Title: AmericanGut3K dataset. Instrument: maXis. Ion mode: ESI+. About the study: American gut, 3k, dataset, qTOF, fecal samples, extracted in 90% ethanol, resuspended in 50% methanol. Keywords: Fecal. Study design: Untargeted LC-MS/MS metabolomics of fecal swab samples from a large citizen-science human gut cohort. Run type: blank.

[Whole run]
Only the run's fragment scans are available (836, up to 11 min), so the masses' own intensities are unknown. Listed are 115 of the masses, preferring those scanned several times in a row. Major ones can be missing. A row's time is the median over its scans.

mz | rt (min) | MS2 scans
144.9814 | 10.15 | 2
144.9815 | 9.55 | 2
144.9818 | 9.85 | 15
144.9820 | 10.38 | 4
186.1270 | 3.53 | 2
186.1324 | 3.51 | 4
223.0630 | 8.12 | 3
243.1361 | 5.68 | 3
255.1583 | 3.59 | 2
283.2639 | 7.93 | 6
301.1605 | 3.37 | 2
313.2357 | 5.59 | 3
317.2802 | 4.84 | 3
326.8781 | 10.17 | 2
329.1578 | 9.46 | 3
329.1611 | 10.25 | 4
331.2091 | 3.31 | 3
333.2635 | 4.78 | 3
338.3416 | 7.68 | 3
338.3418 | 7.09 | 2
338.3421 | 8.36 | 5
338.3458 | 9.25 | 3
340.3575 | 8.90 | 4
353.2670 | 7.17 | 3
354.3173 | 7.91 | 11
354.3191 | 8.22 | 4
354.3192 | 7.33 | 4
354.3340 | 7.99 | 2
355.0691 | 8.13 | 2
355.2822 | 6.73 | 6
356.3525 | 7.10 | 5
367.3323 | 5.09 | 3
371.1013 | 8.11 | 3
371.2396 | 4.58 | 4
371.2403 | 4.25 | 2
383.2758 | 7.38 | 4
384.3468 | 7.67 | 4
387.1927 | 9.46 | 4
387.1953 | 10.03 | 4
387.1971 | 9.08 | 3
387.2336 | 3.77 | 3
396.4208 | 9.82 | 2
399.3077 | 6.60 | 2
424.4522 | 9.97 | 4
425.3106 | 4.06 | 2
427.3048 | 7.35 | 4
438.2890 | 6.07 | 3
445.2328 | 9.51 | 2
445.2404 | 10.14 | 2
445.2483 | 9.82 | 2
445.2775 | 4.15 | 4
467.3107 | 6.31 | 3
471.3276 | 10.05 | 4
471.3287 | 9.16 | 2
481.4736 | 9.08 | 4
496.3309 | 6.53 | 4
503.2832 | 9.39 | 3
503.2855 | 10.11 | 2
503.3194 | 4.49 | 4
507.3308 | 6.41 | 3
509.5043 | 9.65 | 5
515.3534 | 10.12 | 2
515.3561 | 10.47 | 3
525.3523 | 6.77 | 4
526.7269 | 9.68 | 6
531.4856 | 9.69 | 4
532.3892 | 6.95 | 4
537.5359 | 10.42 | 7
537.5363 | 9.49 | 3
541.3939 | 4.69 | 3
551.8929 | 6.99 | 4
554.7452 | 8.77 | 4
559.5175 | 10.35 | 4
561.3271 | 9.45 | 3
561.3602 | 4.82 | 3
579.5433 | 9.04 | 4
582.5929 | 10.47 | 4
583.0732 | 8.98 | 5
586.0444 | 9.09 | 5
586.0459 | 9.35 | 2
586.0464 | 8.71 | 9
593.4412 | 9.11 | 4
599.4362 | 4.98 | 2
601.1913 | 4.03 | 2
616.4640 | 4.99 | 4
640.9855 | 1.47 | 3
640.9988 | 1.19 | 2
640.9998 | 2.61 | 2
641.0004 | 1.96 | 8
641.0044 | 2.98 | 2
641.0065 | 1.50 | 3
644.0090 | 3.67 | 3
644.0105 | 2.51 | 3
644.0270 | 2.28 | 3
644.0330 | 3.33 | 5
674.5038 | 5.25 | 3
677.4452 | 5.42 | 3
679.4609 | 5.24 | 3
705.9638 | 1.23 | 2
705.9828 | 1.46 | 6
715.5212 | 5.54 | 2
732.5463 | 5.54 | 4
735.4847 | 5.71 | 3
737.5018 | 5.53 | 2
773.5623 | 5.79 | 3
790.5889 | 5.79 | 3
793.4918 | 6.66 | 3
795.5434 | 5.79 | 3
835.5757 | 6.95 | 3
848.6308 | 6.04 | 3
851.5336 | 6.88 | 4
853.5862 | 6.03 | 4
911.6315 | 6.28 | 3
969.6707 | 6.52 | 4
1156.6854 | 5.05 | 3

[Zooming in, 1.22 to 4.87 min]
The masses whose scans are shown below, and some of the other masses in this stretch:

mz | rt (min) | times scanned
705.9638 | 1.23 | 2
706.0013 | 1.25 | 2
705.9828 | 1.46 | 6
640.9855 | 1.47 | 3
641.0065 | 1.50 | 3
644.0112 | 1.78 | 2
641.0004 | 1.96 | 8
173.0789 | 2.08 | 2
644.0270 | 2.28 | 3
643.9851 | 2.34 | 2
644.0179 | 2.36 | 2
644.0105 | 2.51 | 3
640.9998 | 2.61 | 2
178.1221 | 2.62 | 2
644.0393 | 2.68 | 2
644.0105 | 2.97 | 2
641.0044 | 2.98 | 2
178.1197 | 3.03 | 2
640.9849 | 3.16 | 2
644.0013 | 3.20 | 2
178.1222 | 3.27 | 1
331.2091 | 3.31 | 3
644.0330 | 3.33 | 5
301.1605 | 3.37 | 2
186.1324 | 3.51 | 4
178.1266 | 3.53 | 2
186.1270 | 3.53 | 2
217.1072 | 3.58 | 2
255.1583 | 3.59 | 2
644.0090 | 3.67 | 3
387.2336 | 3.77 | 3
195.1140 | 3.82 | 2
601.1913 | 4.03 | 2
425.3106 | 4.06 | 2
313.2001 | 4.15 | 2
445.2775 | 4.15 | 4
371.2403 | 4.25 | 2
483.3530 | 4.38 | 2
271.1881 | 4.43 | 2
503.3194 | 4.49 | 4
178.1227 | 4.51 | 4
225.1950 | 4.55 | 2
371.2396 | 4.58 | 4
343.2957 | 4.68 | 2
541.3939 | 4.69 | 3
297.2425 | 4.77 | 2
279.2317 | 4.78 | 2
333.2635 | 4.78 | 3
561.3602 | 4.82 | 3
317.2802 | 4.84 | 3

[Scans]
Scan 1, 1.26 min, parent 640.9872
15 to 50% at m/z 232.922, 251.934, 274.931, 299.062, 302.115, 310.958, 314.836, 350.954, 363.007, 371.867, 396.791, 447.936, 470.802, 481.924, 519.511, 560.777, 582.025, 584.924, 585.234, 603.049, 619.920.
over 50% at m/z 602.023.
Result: Mass differences fit C4H8 to 584.924.

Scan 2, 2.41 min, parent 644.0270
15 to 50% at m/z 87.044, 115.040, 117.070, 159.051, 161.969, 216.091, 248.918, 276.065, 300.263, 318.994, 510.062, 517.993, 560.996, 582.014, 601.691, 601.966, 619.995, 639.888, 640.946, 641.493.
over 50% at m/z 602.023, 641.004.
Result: By mass alone: 117.070 C9H9+, 87.044 C4H7O2+.

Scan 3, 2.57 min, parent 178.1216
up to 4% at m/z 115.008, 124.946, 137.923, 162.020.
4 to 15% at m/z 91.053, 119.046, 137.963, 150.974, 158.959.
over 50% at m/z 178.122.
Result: The ion is C11H16NO+. A better scan would help confirm this.

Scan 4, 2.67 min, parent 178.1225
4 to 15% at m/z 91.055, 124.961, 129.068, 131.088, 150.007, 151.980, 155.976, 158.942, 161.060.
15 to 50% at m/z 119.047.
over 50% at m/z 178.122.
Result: The ion is C11H16NO+.

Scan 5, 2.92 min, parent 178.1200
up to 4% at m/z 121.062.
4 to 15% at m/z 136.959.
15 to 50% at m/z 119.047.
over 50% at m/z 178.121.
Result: Ion C9H17NNaO+, likely [M+Na]+ of C9H17NO; structure open. (p = 0.88).
Assigned peaks: 119.047 C6H8NaO+; 121.062 C6H10NaO+; 178.121 precursor

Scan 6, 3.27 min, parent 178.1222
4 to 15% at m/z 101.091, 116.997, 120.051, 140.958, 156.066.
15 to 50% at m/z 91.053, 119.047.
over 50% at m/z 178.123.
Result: The ion is C11H16NO+. A better scan would help confirm this.

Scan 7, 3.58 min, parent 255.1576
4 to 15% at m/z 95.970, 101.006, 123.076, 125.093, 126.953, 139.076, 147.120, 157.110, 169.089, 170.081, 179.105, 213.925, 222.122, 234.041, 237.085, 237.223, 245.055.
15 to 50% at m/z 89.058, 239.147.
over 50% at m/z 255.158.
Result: Ion formula probably C14H23O4+. This spectrum alone may not be enough to confirm it.

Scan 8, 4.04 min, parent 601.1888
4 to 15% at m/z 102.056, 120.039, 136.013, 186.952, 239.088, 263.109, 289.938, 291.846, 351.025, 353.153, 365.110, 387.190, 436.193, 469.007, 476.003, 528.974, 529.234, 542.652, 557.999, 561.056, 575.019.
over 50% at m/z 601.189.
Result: Ion formula probably C28H34NaO13+. Another ion of the same compound would help confirm this.

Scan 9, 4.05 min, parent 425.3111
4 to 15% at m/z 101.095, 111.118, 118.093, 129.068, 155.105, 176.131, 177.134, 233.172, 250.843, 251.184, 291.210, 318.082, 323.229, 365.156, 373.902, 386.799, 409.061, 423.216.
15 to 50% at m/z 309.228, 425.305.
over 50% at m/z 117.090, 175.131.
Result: Likely PPG (7), CC(O)COC(C)COC(C)COC(C)COC(C)COC(C)COC(C)CO (C21H44O8, [M+H]+). (p = 0.83).
Structure candidates for C21H44O8 [M+H]+, most likely first: PPG (7), CC(O)COC(C)COC(C)COC(C)COC(C)COC(C)COC(C)CO, p=0.83; something else, p=0.17
Assigned peaks: 101.095 C6H13O+; 117.090 C6H13O2+; 175.131 C9H19O3+; 251.184 C12H27O5+; 309.228 C15H33O6+; 425.305 precursor

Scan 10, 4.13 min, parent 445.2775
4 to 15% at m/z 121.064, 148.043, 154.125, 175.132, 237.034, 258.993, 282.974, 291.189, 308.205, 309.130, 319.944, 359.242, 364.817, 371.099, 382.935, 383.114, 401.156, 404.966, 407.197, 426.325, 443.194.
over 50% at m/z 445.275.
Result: Ion formula probably C21H42NaO8+. Another ion of the same compound would help confirm this.

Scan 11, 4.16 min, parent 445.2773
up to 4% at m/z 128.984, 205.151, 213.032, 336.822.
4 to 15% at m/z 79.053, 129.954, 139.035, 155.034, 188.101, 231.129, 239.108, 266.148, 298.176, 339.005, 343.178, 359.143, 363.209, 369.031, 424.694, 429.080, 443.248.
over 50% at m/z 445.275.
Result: Ion formula probably C21H42NaO8+. Another ion of the same compound would help confirm this.

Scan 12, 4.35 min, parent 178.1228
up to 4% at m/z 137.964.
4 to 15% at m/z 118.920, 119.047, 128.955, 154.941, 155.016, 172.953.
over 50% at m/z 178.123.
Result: Ion formula probably C11H16NO+.

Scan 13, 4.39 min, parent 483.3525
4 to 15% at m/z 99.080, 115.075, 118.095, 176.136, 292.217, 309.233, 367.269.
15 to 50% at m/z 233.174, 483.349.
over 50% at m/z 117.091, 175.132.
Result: [M+H]+ of C24H50O9; best candidate, uncertain: PPG (8), CC(O)COC(C)COC(C)COC(C)COC(C)COC(C)COC(C)COC(C)CO. (p = 0.59).
Structure candidates for C24H50O9 [M+H]+, most likely first: PPG (8), CC(O)COC(C)COC(C)COC(C)COC(C)COC(C)COC(C)COC(C)CO, p=0.59; CC(O)COC(C)COC(C)COC(C)COCC(C)OCC(C)OCC(C)OCC(C)O, p=0.06; OCCCOCCCOCCCOCCCOCCCOCCCOCCCOCCCO, p=0.06; something else, p=0.29
Assigned peaks: 99.080 C6H11O+; 115.075 C6H11O2+; 117.091 C6H13O2+; 175.132 C9H19O3+; 233.174 C12H25O4+; 367.269 C18H39O7+; 483.349 precursor

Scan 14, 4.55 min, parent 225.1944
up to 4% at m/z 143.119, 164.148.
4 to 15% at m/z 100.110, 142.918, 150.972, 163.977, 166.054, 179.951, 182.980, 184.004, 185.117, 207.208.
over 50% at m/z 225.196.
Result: Ion formula probably C13H25N2O+. A better scan would help confirm this.

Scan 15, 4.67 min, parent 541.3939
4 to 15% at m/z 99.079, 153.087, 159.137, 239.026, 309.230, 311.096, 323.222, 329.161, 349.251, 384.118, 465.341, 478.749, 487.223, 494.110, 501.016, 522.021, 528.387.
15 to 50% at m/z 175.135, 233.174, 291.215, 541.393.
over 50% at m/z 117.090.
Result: Likely PPG (9), CC(O)COC(C)COC(C)COC(C)COC(C)COC(C)COC(C)COC(C)COC(C)CO (C27H56O10, [M+H]+). (p = 0.83). Class: Organooxygen compounds.
Structure candidates for C27H56O10 [M+H]+, most likely first: PPG (9), CC(O)COC(C)COC(C)COC(C)COC(C)COC(C)COC(C)COC(C)COC(C)CO, p=0.83; something else, p=0.17
Assigned peaks: 117.090 C6H13O2+; 159.137 C9H19O2+; 233.174 C12H25O4+; 291.215 C15H31O5+; 465.341 C24H49O8+; 541.393 precursor

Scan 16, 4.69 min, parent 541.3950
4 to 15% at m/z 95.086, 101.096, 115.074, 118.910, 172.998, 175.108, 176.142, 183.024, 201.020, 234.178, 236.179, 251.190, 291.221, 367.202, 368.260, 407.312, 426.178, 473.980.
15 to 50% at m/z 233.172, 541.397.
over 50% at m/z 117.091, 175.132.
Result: Likely PPG (9), CC(O)COC(C)COC(C)COC(C)COC(C)COC(C)COC(C)COC(C)COC(C)CO (C27H56O10, [M+H]+). A better scan would help confirm this. (p = 0.78).
Structure candidates for C27H56O10 [M+H]+, most likely first: PPG (9), CC(O)COC(C)COC(C)COC(C)COC(C)COC(C)COC(C)COC(C)COC(C)CO, p=0.78; something else, p=0.22
Assigned peaks: 95.086 C7H11+; 101.096 C6H13O+; 117.091 C6H13O2+; 175.132 C9H19O3+; 541.397 precursor

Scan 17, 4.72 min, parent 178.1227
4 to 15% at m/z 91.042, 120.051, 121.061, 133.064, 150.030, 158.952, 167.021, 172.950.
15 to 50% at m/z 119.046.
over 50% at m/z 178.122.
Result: Ion formula probably C11H16NO+.

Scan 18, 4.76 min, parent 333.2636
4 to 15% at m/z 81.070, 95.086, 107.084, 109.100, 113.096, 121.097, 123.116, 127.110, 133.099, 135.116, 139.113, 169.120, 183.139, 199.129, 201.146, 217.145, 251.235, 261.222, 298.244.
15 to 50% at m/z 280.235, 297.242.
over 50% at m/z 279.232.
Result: Ion C18H37O5+, likely [M+H]+ of C18H36O5; structure open. A better scan would help confirm this. (p = 0.76).
Assigned peaks: 81.070 C6H9+; 95.086 C7H11+; 109.100 C8H13+; 113.096 C7H13O+; 135.116 C10H15+; 261.222 C18H29O+; 279.232 C18H31O2+; 297.242 C18H33O3+

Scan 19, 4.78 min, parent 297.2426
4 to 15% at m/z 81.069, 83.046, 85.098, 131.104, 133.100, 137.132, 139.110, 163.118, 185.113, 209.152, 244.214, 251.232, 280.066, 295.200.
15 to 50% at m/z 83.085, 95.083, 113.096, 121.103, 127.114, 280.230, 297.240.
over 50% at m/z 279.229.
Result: Appears at about the same time as scan 18, and together they fit one molecule, C18H36O5, as [M+H]+ there and [M+H-2H2O]+ here. That would make the ion C18H33O3+.

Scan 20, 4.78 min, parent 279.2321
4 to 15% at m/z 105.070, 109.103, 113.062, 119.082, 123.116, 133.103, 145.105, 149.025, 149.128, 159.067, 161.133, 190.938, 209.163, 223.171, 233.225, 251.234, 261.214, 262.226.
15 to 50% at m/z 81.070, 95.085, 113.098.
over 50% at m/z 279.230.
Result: The ion is C18H31O2+.

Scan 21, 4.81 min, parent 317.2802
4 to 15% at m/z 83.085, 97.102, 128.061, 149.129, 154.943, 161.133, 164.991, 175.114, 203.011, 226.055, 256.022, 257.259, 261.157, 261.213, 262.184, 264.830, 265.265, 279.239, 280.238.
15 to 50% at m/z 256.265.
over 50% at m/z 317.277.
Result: Mass differences fit C2H4O2 to 257.259. By mass alone: 83.085 C6H11+.

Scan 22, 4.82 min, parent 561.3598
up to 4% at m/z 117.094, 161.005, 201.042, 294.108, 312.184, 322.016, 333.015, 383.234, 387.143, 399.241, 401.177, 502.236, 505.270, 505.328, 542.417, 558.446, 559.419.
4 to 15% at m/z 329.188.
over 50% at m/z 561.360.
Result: Ion formula probably C27H54NaO10+. Another ion of the same compound would help confirm this.

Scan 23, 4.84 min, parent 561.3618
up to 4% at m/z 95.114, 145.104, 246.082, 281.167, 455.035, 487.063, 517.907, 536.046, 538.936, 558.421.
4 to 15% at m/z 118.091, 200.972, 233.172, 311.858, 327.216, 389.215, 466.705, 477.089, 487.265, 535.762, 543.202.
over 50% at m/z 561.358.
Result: Ion formula probably C27H54NaO10+. Another ion of the same compound would help confirm this.

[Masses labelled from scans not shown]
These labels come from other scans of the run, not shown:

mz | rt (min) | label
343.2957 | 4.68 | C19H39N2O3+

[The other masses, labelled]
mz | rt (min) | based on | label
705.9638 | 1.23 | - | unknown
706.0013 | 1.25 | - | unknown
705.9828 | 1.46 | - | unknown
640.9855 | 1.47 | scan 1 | unknown
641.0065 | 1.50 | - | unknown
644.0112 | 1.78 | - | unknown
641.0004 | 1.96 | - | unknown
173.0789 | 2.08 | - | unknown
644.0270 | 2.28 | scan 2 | unknown
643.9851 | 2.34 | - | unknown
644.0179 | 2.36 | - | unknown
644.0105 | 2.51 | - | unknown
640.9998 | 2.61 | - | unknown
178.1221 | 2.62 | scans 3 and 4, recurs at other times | probably C11H16NO+ (perhaps background, or a peak's tail)
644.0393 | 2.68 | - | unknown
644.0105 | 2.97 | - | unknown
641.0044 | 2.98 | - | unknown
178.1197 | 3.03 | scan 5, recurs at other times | probably C9H17NO [M+Na]+ (perhaps background, or a peak's tail)
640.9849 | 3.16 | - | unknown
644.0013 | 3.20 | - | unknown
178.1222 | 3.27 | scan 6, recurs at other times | probably C11H16NO+ (perhaps background, or a peak's tail)
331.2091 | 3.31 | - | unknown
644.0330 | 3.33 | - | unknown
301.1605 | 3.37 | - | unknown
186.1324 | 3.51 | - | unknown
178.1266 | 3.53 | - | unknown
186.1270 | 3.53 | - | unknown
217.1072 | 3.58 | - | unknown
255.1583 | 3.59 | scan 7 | tentatively C14H23O4+
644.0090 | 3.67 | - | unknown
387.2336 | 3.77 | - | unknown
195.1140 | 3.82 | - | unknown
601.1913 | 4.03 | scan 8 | tentatively C28H34NaO13+
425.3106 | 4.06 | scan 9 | likely PPG (7), C21H44O8 [M+H]+, usually a lab contaminant
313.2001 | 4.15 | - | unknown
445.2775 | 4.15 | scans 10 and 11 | tentatively C21H42NaO8+
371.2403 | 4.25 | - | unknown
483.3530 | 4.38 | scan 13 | tentatively PPG (8), C24H50O9 [M+H]+, usually a lab contaminant
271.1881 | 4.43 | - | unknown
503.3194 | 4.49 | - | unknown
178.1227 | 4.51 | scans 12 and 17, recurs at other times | tentatively C11H16NO+ (perhaps background, or a peak's tail)
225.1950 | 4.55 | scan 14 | tentatively C13H25N2O+
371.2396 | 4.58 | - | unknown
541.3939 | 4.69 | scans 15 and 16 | likely PPG (9), C27H56O10 [M+H]+, usually a lab contaminant
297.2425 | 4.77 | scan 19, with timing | probably [M+H-2H2O]+ of the molecule that gives 333.2635 (C18H36O5)
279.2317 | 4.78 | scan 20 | probably C18H31O2+
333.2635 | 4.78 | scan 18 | probably C18H36O5 [M+H]+
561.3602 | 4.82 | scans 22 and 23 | tentatively C27H54NaO10+
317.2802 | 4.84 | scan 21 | unknown

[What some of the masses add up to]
- At 4.78 min, 2 masses probably come from one molecule, C18H36O5: 333.2635 [M+H]+ and 297.2425 [M+H-2H2O]+.